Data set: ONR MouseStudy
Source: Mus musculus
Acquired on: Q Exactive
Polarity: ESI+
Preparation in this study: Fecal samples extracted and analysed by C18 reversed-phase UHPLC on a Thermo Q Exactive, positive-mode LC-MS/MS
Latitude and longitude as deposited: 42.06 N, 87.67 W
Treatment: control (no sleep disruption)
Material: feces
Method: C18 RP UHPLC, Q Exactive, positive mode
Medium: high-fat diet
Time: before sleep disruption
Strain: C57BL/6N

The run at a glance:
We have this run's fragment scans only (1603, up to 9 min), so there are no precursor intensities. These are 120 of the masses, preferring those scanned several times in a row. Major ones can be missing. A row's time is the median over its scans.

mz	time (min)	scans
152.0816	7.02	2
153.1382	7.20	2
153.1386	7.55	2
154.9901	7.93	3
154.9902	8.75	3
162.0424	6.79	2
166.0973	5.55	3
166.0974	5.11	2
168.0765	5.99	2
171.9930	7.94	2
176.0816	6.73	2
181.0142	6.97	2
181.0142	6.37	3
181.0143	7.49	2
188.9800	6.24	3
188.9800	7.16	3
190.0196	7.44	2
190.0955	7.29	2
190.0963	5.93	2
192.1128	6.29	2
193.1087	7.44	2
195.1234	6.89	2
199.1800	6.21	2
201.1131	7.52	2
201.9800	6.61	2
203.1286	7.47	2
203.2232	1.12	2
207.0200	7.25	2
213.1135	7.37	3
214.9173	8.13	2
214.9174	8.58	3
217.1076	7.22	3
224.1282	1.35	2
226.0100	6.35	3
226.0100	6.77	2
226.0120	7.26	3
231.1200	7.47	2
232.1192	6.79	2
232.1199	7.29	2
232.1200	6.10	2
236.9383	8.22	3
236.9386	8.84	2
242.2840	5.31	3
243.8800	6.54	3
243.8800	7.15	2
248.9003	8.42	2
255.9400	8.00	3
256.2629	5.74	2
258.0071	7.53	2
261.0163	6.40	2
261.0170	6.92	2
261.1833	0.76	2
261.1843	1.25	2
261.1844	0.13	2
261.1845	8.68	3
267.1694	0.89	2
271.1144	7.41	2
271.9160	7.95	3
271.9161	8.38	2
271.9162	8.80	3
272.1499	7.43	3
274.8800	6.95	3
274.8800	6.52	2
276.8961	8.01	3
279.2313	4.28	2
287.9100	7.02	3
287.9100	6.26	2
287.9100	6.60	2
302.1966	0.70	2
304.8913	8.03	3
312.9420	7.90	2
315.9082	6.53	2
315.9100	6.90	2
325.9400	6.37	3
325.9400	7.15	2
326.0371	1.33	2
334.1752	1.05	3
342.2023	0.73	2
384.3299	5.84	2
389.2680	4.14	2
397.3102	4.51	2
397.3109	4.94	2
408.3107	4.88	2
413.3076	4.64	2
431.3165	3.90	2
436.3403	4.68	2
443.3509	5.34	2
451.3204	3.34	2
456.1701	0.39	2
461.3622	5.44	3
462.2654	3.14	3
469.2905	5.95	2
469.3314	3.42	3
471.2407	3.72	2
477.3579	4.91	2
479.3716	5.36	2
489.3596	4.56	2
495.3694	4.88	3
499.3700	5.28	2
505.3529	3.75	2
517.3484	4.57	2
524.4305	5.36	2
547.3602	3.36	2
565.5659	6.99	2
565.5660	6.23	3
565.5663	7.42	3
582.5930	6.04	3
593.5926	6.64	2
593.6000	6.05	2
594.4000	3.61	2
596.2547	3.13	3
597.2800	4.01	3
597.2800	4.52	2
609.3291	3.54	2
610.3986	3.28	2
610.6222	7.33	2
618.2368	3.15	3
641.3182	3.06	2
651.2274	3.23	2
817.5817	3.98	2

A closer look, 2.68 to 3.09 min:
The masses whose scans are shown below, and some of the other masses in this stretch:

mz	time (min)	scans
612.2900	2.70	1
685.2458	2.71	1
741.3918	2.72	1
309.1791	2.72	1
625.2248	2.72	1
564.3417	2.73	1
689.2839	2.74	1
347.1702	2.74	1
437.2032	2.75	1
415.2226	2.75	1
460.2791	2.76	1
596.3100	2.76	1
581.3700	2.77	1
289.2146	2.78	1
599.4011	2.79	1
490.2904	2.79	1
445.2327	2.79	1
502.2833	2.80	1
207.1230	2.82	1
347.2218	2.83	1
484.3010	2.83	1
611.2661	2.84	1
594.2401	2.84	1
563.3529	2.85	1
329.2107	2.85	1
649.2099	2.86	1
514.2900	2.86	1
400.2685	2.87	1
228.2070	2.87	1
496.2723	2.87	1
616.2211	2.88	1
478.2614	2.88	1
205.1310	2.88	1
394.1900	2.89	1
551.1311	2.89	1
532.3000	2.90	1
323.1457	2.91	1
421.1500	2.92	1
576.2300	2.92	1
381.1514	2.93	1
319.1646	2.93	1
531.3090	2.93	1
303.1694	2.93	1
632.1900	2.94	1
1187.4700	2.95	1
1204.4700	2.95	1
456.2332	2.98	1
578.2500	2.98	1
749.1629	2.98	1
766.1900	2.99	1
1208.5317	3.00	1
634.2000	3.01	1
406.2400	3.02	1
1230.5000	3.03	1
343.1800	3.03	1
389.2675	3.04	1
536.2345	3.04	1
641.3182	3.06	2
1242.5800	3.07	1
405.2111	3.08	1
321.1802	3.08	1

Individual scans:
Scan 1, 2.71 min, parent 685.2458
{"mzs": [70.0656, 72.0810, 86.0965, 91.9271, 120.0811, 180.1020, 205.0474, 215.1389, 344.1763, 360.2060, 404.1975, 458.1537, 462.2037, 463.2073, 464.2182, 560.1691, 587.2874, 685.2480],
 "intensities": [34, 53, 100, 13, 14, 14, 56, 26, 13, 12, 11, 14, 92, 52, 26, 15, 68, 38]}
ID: Fragments with one fitting formula: 120.0811 C8H10N+, 86.0965 C5H12N+, 72.0810 C4H10N+, 70.0656 C4H8N+. Commonly read as 86.0965 (leucine or isoleucine immonium), 70.0656 (proline immonium), though other structures fit.

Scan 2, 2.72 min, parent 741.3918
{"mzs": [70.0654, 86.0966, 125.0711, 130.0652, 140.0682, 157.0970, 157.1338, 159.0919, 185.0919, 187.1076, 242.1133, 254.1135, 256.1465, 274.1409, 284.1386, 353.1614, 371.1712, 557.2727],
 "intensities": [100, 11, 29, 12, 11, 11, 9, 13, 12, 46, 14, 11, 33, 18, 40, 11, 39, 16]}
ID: Ion C36H53N8O9+, likely [M+H]+ of C36H52N8O9; structure open. (p = 0.98). Class: Polypeptides.
Peak assignments: 284.1386 = C16H18N3O2+; 256.1465 = C17H20O2+•; 187.1076 = C8H15N2O3+; 185.0919 = C8H13N2O3+; 159.0919 = C10H11N2+; 157.1338 = C8H17N2O+; 157.0970 = C7H13N2O2+; 130.0652 = C9H8N+; 125.0711 = C6H9N2O+; 86.0966 = C5H12N+; 70.0654 = C4H8N+

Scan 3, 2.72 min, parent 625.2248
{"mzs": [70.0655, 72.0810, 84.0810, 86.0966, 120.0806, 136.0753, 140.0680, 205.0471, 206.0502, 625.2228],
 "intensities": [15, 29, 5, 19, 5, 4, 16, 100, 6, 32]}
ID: Fragments with one fitting formula: 120.0806 C8H10N+, 86.0966 C5H12N+, 72.0810 C4H10N+, 70.0655 C4H8N+. Commonly read as 86.0966 (leucine or isoleucine immonium), 70.0655 (proline immonium), though other structures fit.

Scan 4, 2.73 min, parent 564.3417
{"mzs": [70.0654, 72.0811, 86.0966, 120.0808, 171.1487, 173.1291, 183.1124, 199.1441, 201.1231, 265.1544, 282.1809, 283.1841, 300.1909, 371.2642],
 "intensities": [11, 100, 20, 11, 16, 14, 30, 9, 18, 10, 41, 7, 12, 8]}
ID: Ion C28H46N5O7+, likely [M+H]+ of C28H45N5O7; structure open. (p = 0.96).
Peak assignments: 371.2642 = C18H35N4O4+; 300.1909 = C14H26N3O4+; 282.1809 = C14H24N3O3+; 265.1544 = C14H21N2O3+; 201.1231 = C9H17N2O3+; 199.1441 = C10H19N2O2+; 183.1124 = C9H15N2O2+; 173.1291 = C8H17N2O2+; 171.1487 = C9H19N2O+; 120.0808 = C8H10N+; 86.0966 = C5H12N+; 72.0811 = C4H10N+; 70.0654 = C4H8N+

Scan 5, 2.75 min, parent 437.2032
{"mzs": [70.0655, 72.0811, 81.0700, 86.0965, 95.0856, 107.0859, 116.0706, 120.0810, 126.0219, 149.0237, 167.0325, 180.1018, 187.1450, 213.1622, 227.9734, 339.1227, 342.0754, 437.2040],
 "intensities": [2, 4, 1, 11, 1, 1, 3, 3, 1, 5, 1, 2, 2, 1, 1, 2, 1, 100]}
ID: Ion C23H30N2NaO5+, likely [M+Na]+ of C23H30N2O5; structure open. (p = 0.93). Class: Phenols. This ion alone may not settle the call.
Peak assignments: 437.2040 = C23H30N2NaO5+ precursor; 180.1018 = C10H14NO2+; 167.0325 = C6H8NaO4+; 149.0237 = C8H5O3+; 120.0810 = C8H10N+; 116.0706 = C5H10NO2+; 107.0859 = C8H11+; 95.0856 = C7H11+; 86.0965 = C5H12N+; 81.0700 = C6H9+; 72.0811 = C4H10N+; 70.0655 = C4H8N+

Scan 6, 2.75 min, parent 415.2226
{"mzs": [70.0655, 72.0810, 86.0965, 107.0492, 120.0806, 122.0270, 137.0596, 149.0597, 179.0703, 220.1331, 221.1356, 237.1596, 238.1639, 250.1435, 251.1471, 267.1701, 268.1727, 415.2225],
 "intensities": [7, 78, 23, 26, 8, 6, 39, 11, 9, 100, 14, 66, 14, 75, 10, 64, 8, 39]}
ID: Elutes with scan 5, and together they fit one molecule, C23H30N2O5, as [M+Na]+ there and [M+H]+ here. The ion is then C23H31N2O5+.
Ranked candidates for C23H30N2O5 [M+H]+: 0.21 COc1cc(CCC(=O)NCCCCNC(=O)CCc2ccc(O)cc2)ccc1O (in silico); 0.79 other
Peak assignments: 415.2225 = C23H31N2O5+ precursor; 267.1701 = C14H23N2O3+; 250.1435 = C14H20NO3+; 237.1596 = C13H21N2O2+; 220.1331 = C13H18NO2+; 179.0703 = C10H11O3+; 149.0597 = C9H9O2+; 137.0596 = C8H9O2+; 120.0806 = C8H10N+; 107.0492 = C7H7O+; 86.0965 = C5H12N+; 72.0810 = C4H10N+; 70.0655 = C4H8N+

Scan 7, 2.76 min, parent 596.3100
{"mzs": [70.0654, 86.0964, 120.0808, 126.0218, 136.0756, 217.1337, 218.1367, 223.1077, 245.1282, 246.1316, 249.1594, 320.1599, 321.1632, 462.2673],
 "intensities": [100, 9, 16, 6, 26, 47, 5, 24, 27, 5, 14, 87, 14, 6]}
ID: Ion C31H42N5O7+, likely [M+H]+ of C31H41N5O7; structure open. (p = 0.93).
Ranked candidates for C31H41N5O7 [M+H]+: 0.16 CCC(C)C(NC(=O)C(N)Cc1ccc(O)cc1)C(=O)N1CCCC1C(=O)NC(Cc1ccccc1)C(=O)NCC(=O)O (in silico); 0.03 CC(C)CC(NC(=O)C(N)Cc1ccc(O)cc1)C(=O)N1CCCC1C(=O)NC(Cc1ccccc1)C(=O)NCC(=O)O (in silico); 0.81 other
Peak assignments: 462.2673 = C30H32N5+; 320.1599 = C16H22N3O4+; 249.1594 = C14H21N2O2+; 245.1282 = C14H17N2O2+; 223.1077 = C11H15N2O3+; 217.1337 = C13H17N2O+; 136.0756 = C8H10NO+; 120.0808 = C8H10N+; 86.0964 = C5H12N+; 70.0654 = C4H8N+

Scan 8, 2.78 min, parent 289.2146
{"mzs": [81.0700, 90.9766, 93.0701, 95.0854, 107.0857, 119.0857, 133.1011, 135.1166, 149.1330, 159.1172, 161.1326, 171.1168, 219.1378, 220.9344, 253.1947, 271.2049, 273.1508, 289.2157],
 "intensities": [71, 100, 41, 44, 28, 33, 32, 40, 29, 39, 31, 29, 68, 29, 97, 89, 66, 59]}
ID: Ion C19H29O2+, likely [M+H]+ of C19H28O2; structure open. (p = 0.71).
Peak assignments: 289.2157 = C19H29O2+ precursor; 271.2049 = C19H27O+ (H2O lost); 253.1947 = C19H25+ (2 H2O lost); 219.1378 = C14H19O2+ (C5H10 lost); 171.1168 = C13H15+; 161.1326 = C12H17+; 159.1172 = C12H15+; 149.1330 = C11H17+; 135.1166 = C10H15+; 133.1011 = C10H13+; 119.0857 = C9H11+; 107.0857 = C8H11+; 95.0854 = C7H11+; 93.0701 = C7H9+; 81.0700 = C6H9+

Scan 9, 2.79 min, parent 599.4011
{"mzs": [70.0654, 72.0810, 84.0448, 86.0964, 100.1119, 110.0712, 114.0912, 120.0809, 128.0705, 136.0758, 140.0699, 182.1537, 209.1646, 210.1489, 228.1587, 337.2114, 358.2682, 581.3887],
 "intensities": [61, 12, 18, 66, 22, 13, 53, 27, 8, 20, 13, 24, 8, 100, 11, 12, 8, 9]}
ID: Candidate ion formulas, none certain: C30H55N4O8+, score 0.12. Fragments with one fitting formula: 120.0809 C8H10N+, 100.1119 C6H14N+, 86.0964 C5H12N+, 84.0448 C4H6NO+, 72.0810 C4H10N+, 70.0654 C4H8N+. Commonly read as 120.0809 (phenylalanine immonium), 86.0964 (leucine or isoleucine immonium), 84.0448 (glutamate or glutamine fragment), though other structures fit.

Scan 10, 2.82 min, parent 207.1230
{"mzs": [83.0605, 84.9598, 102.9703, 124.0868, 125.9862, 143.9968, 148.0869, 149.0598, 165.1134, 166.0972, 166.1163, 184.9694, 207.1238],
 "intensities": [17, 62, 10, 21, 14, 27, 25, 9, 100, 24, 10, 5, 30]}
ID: Ion formula C10H15N4O+; adduct and structure open. (p = 0.96).
Peak assignments: 207.1238 = C10H15N4O+ precursor; 166.0972 = C8H12N3O+ (C2H3N lost); 165.1134 = C8H13N4+ (C2H2O lost); 148.0869 = C8H10N3+ (C2H5NO lost); 124.0868 = C6H10N3+ (C4H5NO lost); 83.0605 = C4H7N2+

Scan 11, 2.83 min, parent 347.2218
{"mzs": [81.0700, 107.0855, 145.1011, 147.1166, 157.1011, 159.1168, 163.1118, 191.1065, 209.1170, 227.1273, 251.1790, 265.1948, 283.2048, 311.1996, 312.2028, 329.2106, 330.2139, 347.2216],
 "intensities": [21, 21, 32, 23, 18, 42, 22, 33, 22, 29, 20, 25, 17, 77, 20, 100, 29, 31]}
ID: Level 3: related to the [M+H]+ ion of Digitoxigenin, CC12CCC(O)CC1CCC1C2CCC2(C)C(C3=CC(=O)OC3)CCC12O, with -C2H4 (-28.0313 Da). Ion C21H31O4+, neutral C21H30O4. The formula is firmer than the structure.
Peak assignments: 347.2216 = C21H31O4+ precursor; 329.2106 = C21H29O3+ (H2O lost); 311.1996 = C21H27O2+ (2 H2O lost); 265.1948 = C20H25+; 251.1790 = C19H23+; 159.1168 = C12H15+; 157.1011 = C12H13+; 147.1166 = C11H15+; 145.1011 = C11H13+; 107.0855 = C8H11+; 81.0700 = C6H9+

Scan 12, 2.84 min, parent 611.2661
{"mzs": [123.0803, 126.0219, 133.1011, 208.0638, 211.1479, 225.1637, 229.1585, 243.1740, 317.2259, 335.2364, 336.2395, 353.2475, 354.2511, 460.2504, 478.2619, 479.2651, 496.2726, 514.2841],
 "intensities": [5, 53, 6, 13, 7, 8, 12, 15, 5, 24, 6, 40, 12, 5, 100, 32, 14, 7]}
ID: Ion C26H47N2O10S2+, likely [M+NH4]+ of C26H43NO10S2; structure open. (p = 0.96). Class: Steroids and steroid derivatives.
Ranked candidates for C26H43NO10S2 [M+NH4]+: 0.10 Taurocholenate sulfate, CC(C=CC(=O)NCCS(=O)(=O)O)C1CCC2C3C(O)CC4CC(OS(=O)(=O)O)CCC4(C)C3CC(O)C12C; 0.07 CC(CCC(=O)NCCS(=O)(=O)O)C1CCC2C3C(OS(=O)(=O)O)CC4CC(=O)CCC4(C)C3CC(O)C12C (in silico); 0.04 CC(CCC(=O)NCCS(=O)(=O)O)C1CCC2C3C(O)CC4CC(=O)CCC4(C)C3CC(OS(=O)(=O)O)C12C (in silico); 0.79 other
Peak assignments: 514.2841 = C26H44NO7S+ (H3NO3S lost); 496.2726 = C23H46NO6S2+; 478.2619 = C22H40NO10+; 243.1740 = C17H23O+; 229.1585 = C16H21O+; 225.1637 = C17H21+; 211.1479 = C16H19+; 208.0638 = C7H14NO4S+; 133.1011 = C10H13+; 126.0219 = C2H8NO3S+; 123.0803 = C8H11O+

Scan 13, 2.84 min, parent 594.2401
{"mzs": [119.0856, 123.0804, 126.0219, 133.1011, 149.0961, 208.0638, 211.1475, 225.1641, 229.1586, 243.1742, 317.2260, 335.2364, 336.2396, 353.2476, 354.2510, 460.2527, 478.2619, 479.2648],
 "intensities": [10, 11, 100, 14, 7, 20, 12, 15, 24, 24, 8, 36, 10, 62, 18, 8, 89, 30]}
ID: Comes out with scan 12, and together they fit one molecule, C26H43NO10S2, as [M+NH4]+ there and [M+H]+ here. The ion is then C26H44NO10S2+.
Peak assignments: 478.2619 = C22H40NO10+; 353.2476 = C24H33O2+; 335.2364 = C24H31O+; 243.1742 = C17H23O+; 229.1586 = C16H21O+; 225.1641 = C17H21+; 211.1475 = C16H19+; 208.0638 = C7H14NO4S+; 149.0961 = C10H13O+; 133.1011 = C10H13+; 126.0219 = C2H8NO3S+

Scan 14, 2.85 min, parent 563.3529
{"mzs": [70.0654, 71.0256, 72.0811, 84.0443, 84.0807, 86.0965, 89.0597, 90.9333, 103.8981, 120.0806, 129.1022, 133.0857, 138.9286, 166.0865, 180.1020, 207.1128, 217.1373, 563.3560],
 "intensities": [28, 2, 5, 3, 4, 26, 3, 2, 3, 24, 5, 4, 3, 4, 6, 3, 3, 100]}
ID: Candidate ion formulas, none certain: C27H51N2O10+, score 0.14. Fragments with one fitting formula: 120.0806 C8H10N+, 89.0597 C4H9O2+, 86.0965 C5H12N+, 84.0807 C5H10N+, 84.0443 C4H6NO+, 72.0811 C4H10N+, 70.0654 C4H8N+. Commonly read as 120.0806 (phenylalanine immonium), 86.0965 (leucine or isoleucine immonium), 84.0807 (lysine or pipecolate immonium), though other structures fit.

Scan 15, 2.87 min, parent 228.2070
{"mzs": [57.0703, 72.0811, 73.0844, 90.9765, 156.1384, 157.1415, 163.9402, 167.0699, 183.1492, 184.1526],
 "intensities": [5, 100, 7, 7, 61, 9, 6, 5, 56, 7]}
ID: Ion formula C12H26N3O+; adduct and structure open. (p = 0.92).
Peak assignments: 183.1492 = C10H19N2O+ (C2H7N lost); 156.1384 = C9H18NO+ (C3H8N2 lost); 72.0811 = C4H10N+; 57.0703 = C4H9+

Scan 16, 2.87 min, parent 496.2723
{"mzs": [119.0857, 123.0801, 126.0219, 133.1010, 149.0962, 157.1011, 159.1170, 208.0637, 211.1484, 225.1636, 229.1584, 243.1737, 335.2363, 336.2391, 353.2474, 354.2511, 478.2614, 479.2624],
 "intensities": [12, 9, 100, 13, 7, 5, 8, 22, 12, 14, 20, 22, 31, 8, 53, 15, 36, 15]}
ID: Ion C26H42NO6S+, likely [M+H]+ of C26H41NO6S; structure open. (p = 0.81).
Ranked candidates for C26H41NO6S [M+H]+: 0.12 CC(CCC(=O)NCCS(=O)(=O)O)C1CCC2C3CCC4CC(=O)CCC4(C)C3=CC(O)C12C (in silico); 0.04 CC(CCC(=O)NCCS(=O)(=O)O)C1CCC2C3CC(O)C4=CC(=O)CCC4(C)C3CCC12C (in silico); 0.84 other
Peak assignments: 478.2614 = C26H40NO5S+ (H2O lost); 353.2474 = C24H33O2+; 335.2363 = C24H31O+; 243.1737 = C17H23O+; 229.1584 = C16H21O+; 225.1636 = C17H21+; 211.1484 = C16H19+; 208.0637 = C7H14NO4S+; 159.1170 = C12H15+; 157.1011 = C12H13+; 149.0962 = C10H13O+; 133.1010 = C10H13+; 126.0219 = C2H8NO3S+; 123.0801 = C8H11O+; 119.0857 = C9H11+

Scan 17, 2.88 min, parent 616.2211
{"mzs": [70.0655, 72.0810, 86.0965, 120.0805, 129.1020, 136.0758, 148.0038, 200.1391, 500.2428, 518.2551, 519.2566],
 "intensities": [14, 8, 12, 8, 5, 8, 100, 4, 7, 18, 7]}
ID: Appears at about the same time as scan 12, and together they fit one molecule, C26H43NO10S2, as [M+NH4]+ there and [M+Na]+ here. The ion is then C26H43NNaO10S2+.
Peak assignments: 518.2551 = C26H41NNaO6S+ (H2O4S lost); 136.0758 = C8H10NO+; 120.0805 = C8H10N+; 86.0965 = C5H12N+; 72.0810 = C4H10N+; 70.0655 = C4H8N+

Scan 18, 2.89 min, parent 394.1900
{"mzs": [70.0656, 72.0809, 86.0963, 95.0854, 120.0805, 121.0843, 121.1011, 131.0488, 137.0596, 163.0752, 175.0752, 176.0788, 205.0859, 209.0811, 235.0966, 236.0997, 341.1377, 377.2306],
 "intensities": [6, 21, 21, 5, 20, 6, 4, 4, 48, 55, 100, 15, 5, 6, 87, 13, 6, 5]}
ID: Fragments with one fitting formula: 120.0805 C8H10N+, 95.0854 C7H11+, 86.0963 C5H12N+, 72.0809 C4H10N+, 70.0656 C4H8N+. Commonly read as 120.0805 (phenylalanine immonium), 86.0963 (leucine or isoleucine immonium), though other structures fit.

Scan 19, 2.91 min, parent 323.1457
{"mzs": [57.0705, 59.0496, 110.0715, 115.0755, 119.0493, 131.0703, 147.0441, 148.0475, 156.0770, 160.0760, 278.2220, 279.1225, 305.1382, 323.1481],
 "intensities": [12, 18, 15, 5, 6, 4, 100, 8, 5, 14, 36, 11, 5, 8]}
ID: Tentative composition C15H24NaO6+. This spectrum alone may not be enough to confirm it. (p = 0.65).
Peak assignments: 323.1481 = C15H24NaO6+ precursor; 147.0441 = C9H7O2+; 131.0703 = C6H11O3+; 119.0493 = C8H7O+; 115.0755 = C6H11O2+; 59.0496 = C3H7O+; 57.0705 = C4H9+

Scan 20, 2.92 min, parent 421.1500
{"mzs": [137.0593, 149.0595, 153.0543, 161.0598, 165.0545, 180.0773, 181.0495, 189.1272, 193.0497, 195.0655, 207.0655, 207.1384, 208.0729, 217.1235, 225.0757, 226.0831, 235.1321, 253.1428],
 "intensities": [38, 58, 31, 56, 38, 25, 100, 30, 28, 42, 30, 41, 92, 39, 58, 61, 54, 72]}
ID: Candidate ion formulas, none certain: C22H21N4O5+, score 0.26.

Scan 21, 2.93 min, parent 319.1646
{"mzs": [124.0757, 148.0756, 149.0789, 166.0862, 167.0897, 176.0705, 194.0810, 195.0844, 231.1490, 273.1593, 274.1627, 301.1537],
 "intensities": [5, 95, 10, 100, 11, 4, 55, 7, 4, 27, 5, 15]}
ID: Ion formula C17H23N2O4+; adduct and structure open. (p = 1.00).
Peak assignments: 301.1537 = C17H21N2O3+ (H2O lost); 273.1593 = C16H21N2O2+ (CH2O2 lost); 231.1490 = C14H19N2O+ (C3H4O3 lost); 194.0810 = C10H12NO3+; 176.0705 = C10H10NO2+; 166.0862 = C9H12NO2+; 148.0756 = C9H10NO+; 124.0757 = C7H10NO+

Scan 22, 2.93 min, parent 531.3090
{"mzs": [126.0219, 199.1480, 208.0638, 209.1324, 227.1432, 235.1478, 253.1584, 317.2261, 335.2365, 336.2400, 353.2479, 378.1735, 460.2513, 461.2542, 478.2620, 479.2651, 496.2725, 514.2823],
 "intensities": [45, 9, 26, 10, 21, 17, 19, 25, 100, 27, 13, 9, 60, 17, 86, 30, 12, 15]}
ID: Ion C26H47N2O7S+, likely [M+NH4]+ of C26H43NO7S; structure open. (p = 0.97). Class: Steroids and steroid derivatives.
Ranked candidates for C26H43NO7S [M+NH4]+: 0.44 7-oxo-taurodeoxycholate, CC(CCC(=O)NCCS(=O)(=O)O)C1CCC2C3C(=O)CC4CC(O)CCC4(C)C3CC(O)C12C; 0.56 other
Peak assignments: 514.2823 = C26H44NO7S+ (NH3 lost); 496.2725 = C26H42NO6S+ (H2O + NH3 lost); 478.2620 = C26H40NO5S+ (2 H2O + NH3 lost); 460.2513 = C26H38NO4S+; 227.1432 = C16H19O+; 208.0638 = C7H14NO4S+; 199.1480 = C15H19+; 126.0219 = C2H8NO3S+

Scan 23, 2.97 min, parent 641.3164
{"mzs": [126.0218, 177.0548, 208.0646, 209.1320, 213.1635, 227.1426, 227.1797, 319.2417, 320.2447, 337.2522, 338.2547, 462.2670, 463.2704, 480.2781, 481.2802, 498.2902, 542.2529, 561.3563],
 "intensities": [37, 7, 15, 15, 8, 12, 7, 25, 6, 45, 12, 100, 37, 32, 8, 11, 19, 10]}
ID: Unknown.

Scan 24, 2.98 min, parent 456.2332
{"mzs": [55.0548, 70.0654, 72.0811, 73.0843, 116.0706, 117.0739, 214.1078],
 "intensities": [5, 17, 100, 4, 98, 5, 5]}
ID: Candidate ion formulas, none certain: C21H34N3O8+, score 0.22. Fragments with one fitting formula: 116.0706 C5H10NO2+, 72.0811 C4H10N+, 70.0654 C4H8N+. Commonly read as 70.0654 (proline immonium), though other structures fit.

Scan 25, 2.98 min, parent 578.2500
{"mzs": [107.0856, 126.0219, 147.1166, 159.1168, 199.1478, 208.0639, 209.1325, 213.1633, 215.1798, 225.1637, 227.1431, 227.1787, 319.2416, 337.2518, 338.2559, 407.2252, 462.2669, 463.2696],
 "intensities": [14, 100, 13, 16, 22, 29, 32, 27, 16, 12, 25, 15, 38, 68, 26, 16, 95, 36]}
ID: Tentatively 3-Sulfocholyltaurine, CC(CCC(=O)NCCS(=O)(=O)O)C1CCC2C3C(O)CC4CC(OS(=O)(=O)O)CCC4(C)C3CC(O)C12C or a related isomer (C26H45NO10S2, [M+H-H2O]+). (p = 0.52).
Ranked candidates: 0.20 3-Sulfocholyltaurine, CC(CCC(=O)NCCS(=O)(=O)O)C1CCC2C3C(O)CC4CC(OS(=O)(=O)O)CCC4(C)C3CC(O)C12C as [M+H-H2O]+; 0.07 CC(CCC(=O)NCCS(=O)(=O)O)C1CCC2C3C(OS(=O)(=O)O)CC4CC(O)CCC4(C)C3CC(O)C12C as [M+H-H2O]+; 0.06 CC(CCC(=O)NCCS(=O)(=O)O)C1CCC2C3C(O)C=C4CC(OS(=O)(=O)O)CCC4(C)C3CCC12C as [M+H]+; 0.67 other
Peak assignments: 462.2669 = C22H40NO9+; 337.2518 = C24H33O+; 319.2416 = C24H31+; 227.1787 = C17H23+; 227.1431 = C16H19O+; 225.1637 = C17H21+; 215.1798 = C16H23+; 213.1633 = C16H21+; 209.1325 = C16H17+; 208.0639 = C7H14NO4S+; 199.1478 = C15H19+; 159.1168 = C12H15+; 147.1166 = C11H15+; 126.0219 = C2H8NO3S+; 107.0856 = C8H11+

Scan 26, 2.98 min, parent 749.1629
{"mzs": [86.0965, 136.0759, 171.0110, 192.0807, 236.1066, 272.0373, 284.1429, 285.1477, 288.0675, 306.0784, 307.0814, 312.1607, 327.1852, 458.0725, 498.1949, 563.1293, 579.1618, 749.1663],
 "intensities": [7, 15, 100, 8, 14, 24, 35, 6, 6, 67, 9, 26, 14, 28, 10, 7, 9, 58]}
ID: Acid Blue 9, C37H36N2O9S3, [M+H]+, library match (level 2). SMILES CCN(Cc1cccc(S(=O)(=O)[O-])c1)c1ccc(C(=C2C=CC(=[N+](CC)Cc3cccc(S(=O)(=O)O)c3)C=C2)c2ccccc2S(=O)(=O)O)cc1.
Peak assignments: 749.1663 = C37H37N2O9S3+ precursor; 306.0784 = C15H16NO4S+; 284.1429 = C21H18N+; 272.0373 = C14H10NO3S+; 236.1066 = C16H14NO+; 192.0807 = C14H10N+; 171.0110 = C7H7O3S+; 136.0759 = C8H10NO+

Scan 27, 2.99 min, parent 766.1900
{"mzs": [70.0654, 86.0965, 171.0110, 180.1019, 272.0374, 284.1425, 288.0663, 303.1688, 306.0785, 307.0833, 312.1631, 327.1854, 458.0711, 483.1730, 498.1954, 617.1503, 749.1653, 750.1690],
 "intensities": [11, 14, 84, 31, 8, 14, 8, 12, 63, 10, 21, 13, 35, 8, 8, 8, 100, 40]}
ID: Comes out with scan 26, and the two masses fit one molecule, C37H36N2O9S3, as [M+H]+ there and [M+NH4]+ here. [M+NH4]+ of C37H36N2O9S3, probably Acid Blue 9, CCN(Cc1cccc(S(=O)(=O)O)c1)c1ccc(C(=C2C=CC(=[N+](CC)Cc3cccc(S(=O)(=O)[O-])c3)C=C2)c2ccccc2S(=O)(=O)O)cc1. (p = 0.72). Class: Benzene and substituted derivatives.
Ranked candidates for C37H36N2O9S3 [M+NH4]+: 0.72 Acid Blue 9, CCN(Cc1cccc(S(=O)(=O)O)c1)c1ccc(C(=C2C=CC(=[N+](CC)Cc3cccc(S(=O)(=O)[O-])c3)C=C2)c2ccccc2S(=O)(=O)O)cc1; 0.03 CCN(Cc1ccccc1S(=O)(=O)O)c1ccc(C(=C2C=CC(=[N+](CC)Cc3ccccc3S(=O)(=O)O)C=C2)c2ccccc2S(=O)(=O)[O-])cc1; 0.03 C.I. Acid Green 5, CCN(Cc1cccc(S(=O)(=O)O)c1)c1ccc(C(=C2C=CC(=[N+](CC)Cc3cccc(S(=O)(=O)[O-])c3)C=C2)c2ccc(S(=O)(=O)O)cc2)cc1; 0.22 other
Peak assignments: 749.1653 = C37H37N2O9S3+ (NH3 lost); 617.1503 = C34H33O5S3+; 180.1019 = C10H14NO2+; 171.0110 = C7H7O3S+; 86.0965 = C5H12N+; 70.0654 = C4H8N+

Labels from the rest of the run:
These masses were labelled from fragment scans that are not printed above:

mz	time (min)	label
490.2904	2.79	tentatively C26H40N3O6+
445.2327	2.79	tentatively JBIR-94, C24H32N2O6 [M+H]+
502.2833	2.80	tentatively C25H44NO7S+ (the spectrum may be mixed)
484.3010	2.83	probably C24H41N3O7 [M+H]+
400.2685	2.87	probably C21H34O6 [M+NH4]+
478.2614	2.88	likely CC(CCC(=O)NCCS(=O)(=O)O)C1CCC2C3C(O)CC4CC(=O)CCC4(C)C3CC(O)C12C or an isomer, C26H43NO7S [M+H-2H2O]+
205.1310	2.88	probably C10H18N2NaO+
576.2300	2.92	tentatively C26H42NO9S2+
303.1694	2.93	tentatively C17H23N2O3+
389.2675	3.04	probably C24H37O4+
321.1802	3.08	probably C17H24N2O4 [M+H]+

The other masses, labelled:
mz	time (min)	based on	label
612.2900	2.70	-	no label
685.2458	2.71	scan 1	no label
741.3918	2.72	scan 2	probably C36H52N8O9 [M+H]+
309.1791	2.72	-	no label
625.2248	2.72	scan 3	no label
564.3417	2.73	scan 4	probably C28H45N5O7 [M+H]+
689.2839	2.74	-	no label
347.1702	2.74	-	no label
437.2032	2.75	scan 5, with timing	probably [M+Na]+ of the molecule that gives 415.2226 (C23H30N2O5)
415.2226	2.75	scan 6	probably C23H30N2O5 [M+H]+
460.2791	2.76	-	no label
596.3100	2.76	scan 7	probably C31H41N5O7 [M+H]+
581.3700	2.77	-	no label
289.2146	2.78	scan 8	probably C19H28O2 [M+H]+
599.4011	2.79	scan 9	no label
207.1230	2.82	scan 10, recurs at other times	C10H15N4O+ (perhaps background, or a peak's tail)
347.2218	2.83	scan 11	probably C21H30O4 [M+H]+
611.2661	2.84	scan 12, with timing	probably [M+NH4]+ of the molecule that gives 594.2401 (C26H43NO10S2)
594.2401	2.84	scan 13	probably C26H43NO10S2 [M+H]+
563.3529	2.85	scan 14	no label
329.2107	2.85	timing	probably [M+H-H2O]+ of the molecule that gives 347.2218 (C21H30O4)
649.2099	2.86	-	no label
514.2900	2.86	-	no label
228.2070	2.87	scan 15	C12H26N3O+
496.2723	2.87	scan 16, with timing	probably [M+H-H2O]+ of the molecule that gives 478.2614 (C26H43NO7S)
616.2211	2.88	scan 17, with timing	probably [M+Na]+ of the molecule that gives 594.2401 (C26H43NO10S2)
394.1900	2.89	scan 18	no label
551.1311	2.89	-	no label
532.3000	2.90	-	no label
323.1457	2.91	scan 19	tentatively C15H24NaO6+
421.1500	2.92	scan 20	no label
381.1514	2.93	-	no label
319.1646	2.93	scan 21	C17H23N2O4+
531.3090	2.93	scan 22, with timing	probably [M+NH4]+ of the molecule that gives 478.2614 (C26H43NO7S)
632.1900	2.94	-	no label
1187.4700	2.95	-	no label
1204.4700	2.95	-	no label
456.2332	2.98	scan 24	no label
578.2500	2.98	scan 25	tentatively 3-Sulfocholyltaurine or an isomer, C26H45NO10S2 [M+H-H2O]+
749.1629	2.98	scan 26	putatively Acid Blue 9, C37H36N2O9S3 [M+H]+, usually a lab contaminant
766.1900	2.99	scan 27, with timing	probably [M+NH4]+ of the molecule that gives 749.1629 (putatively Acid Blue 9), usually a lab contaminant
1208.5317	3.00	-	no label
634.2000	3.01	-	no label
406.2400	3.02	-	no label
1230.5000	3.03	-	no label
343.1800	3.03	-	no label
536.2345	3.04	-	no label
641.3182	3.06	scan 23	no label
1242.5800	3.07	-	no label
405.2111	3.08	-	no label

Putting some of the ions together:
- At 2.75 min, 2 masses probably come from one molecule, C23H30N2O5: 415.2226 [M+H]+ and 437.2032 [M+Na]+.
- At 2.83 min, 2 masses probably come from one molecule, C21H30O4: 347.2218 [M+H]+ and 329.2107 [M+H-H2O]+.
- At 2.84 min, 3 masses probably come from one molecule, C26H43NO10S2: 594.2401 [M+H]+, 616.2211 [M+Na]+ and 611.2661 [M+NH4]+.
- At 2.88 min, 3 masses probably come from one molecule, likely CC(CCC(=O)NCCS(=O)(=O)O)C1CCC2C3C(O)CC4CC(=O)CCC4(C)C3CC(O)C12C or an isomer (C26H43NO7S): 478.2614 [M+H-2H2O]+, 531.3090 [M+NH4]+ and 496.2723 [M+H-H2O]+.
- At 2.98 min, 2 masses probably come from one molecule, putatively Acid Blue 9 (C37H36N2O9S3), usually a lab contaminant: 749.1629 [M+H]+ and 766.1900 [M+NH4]+.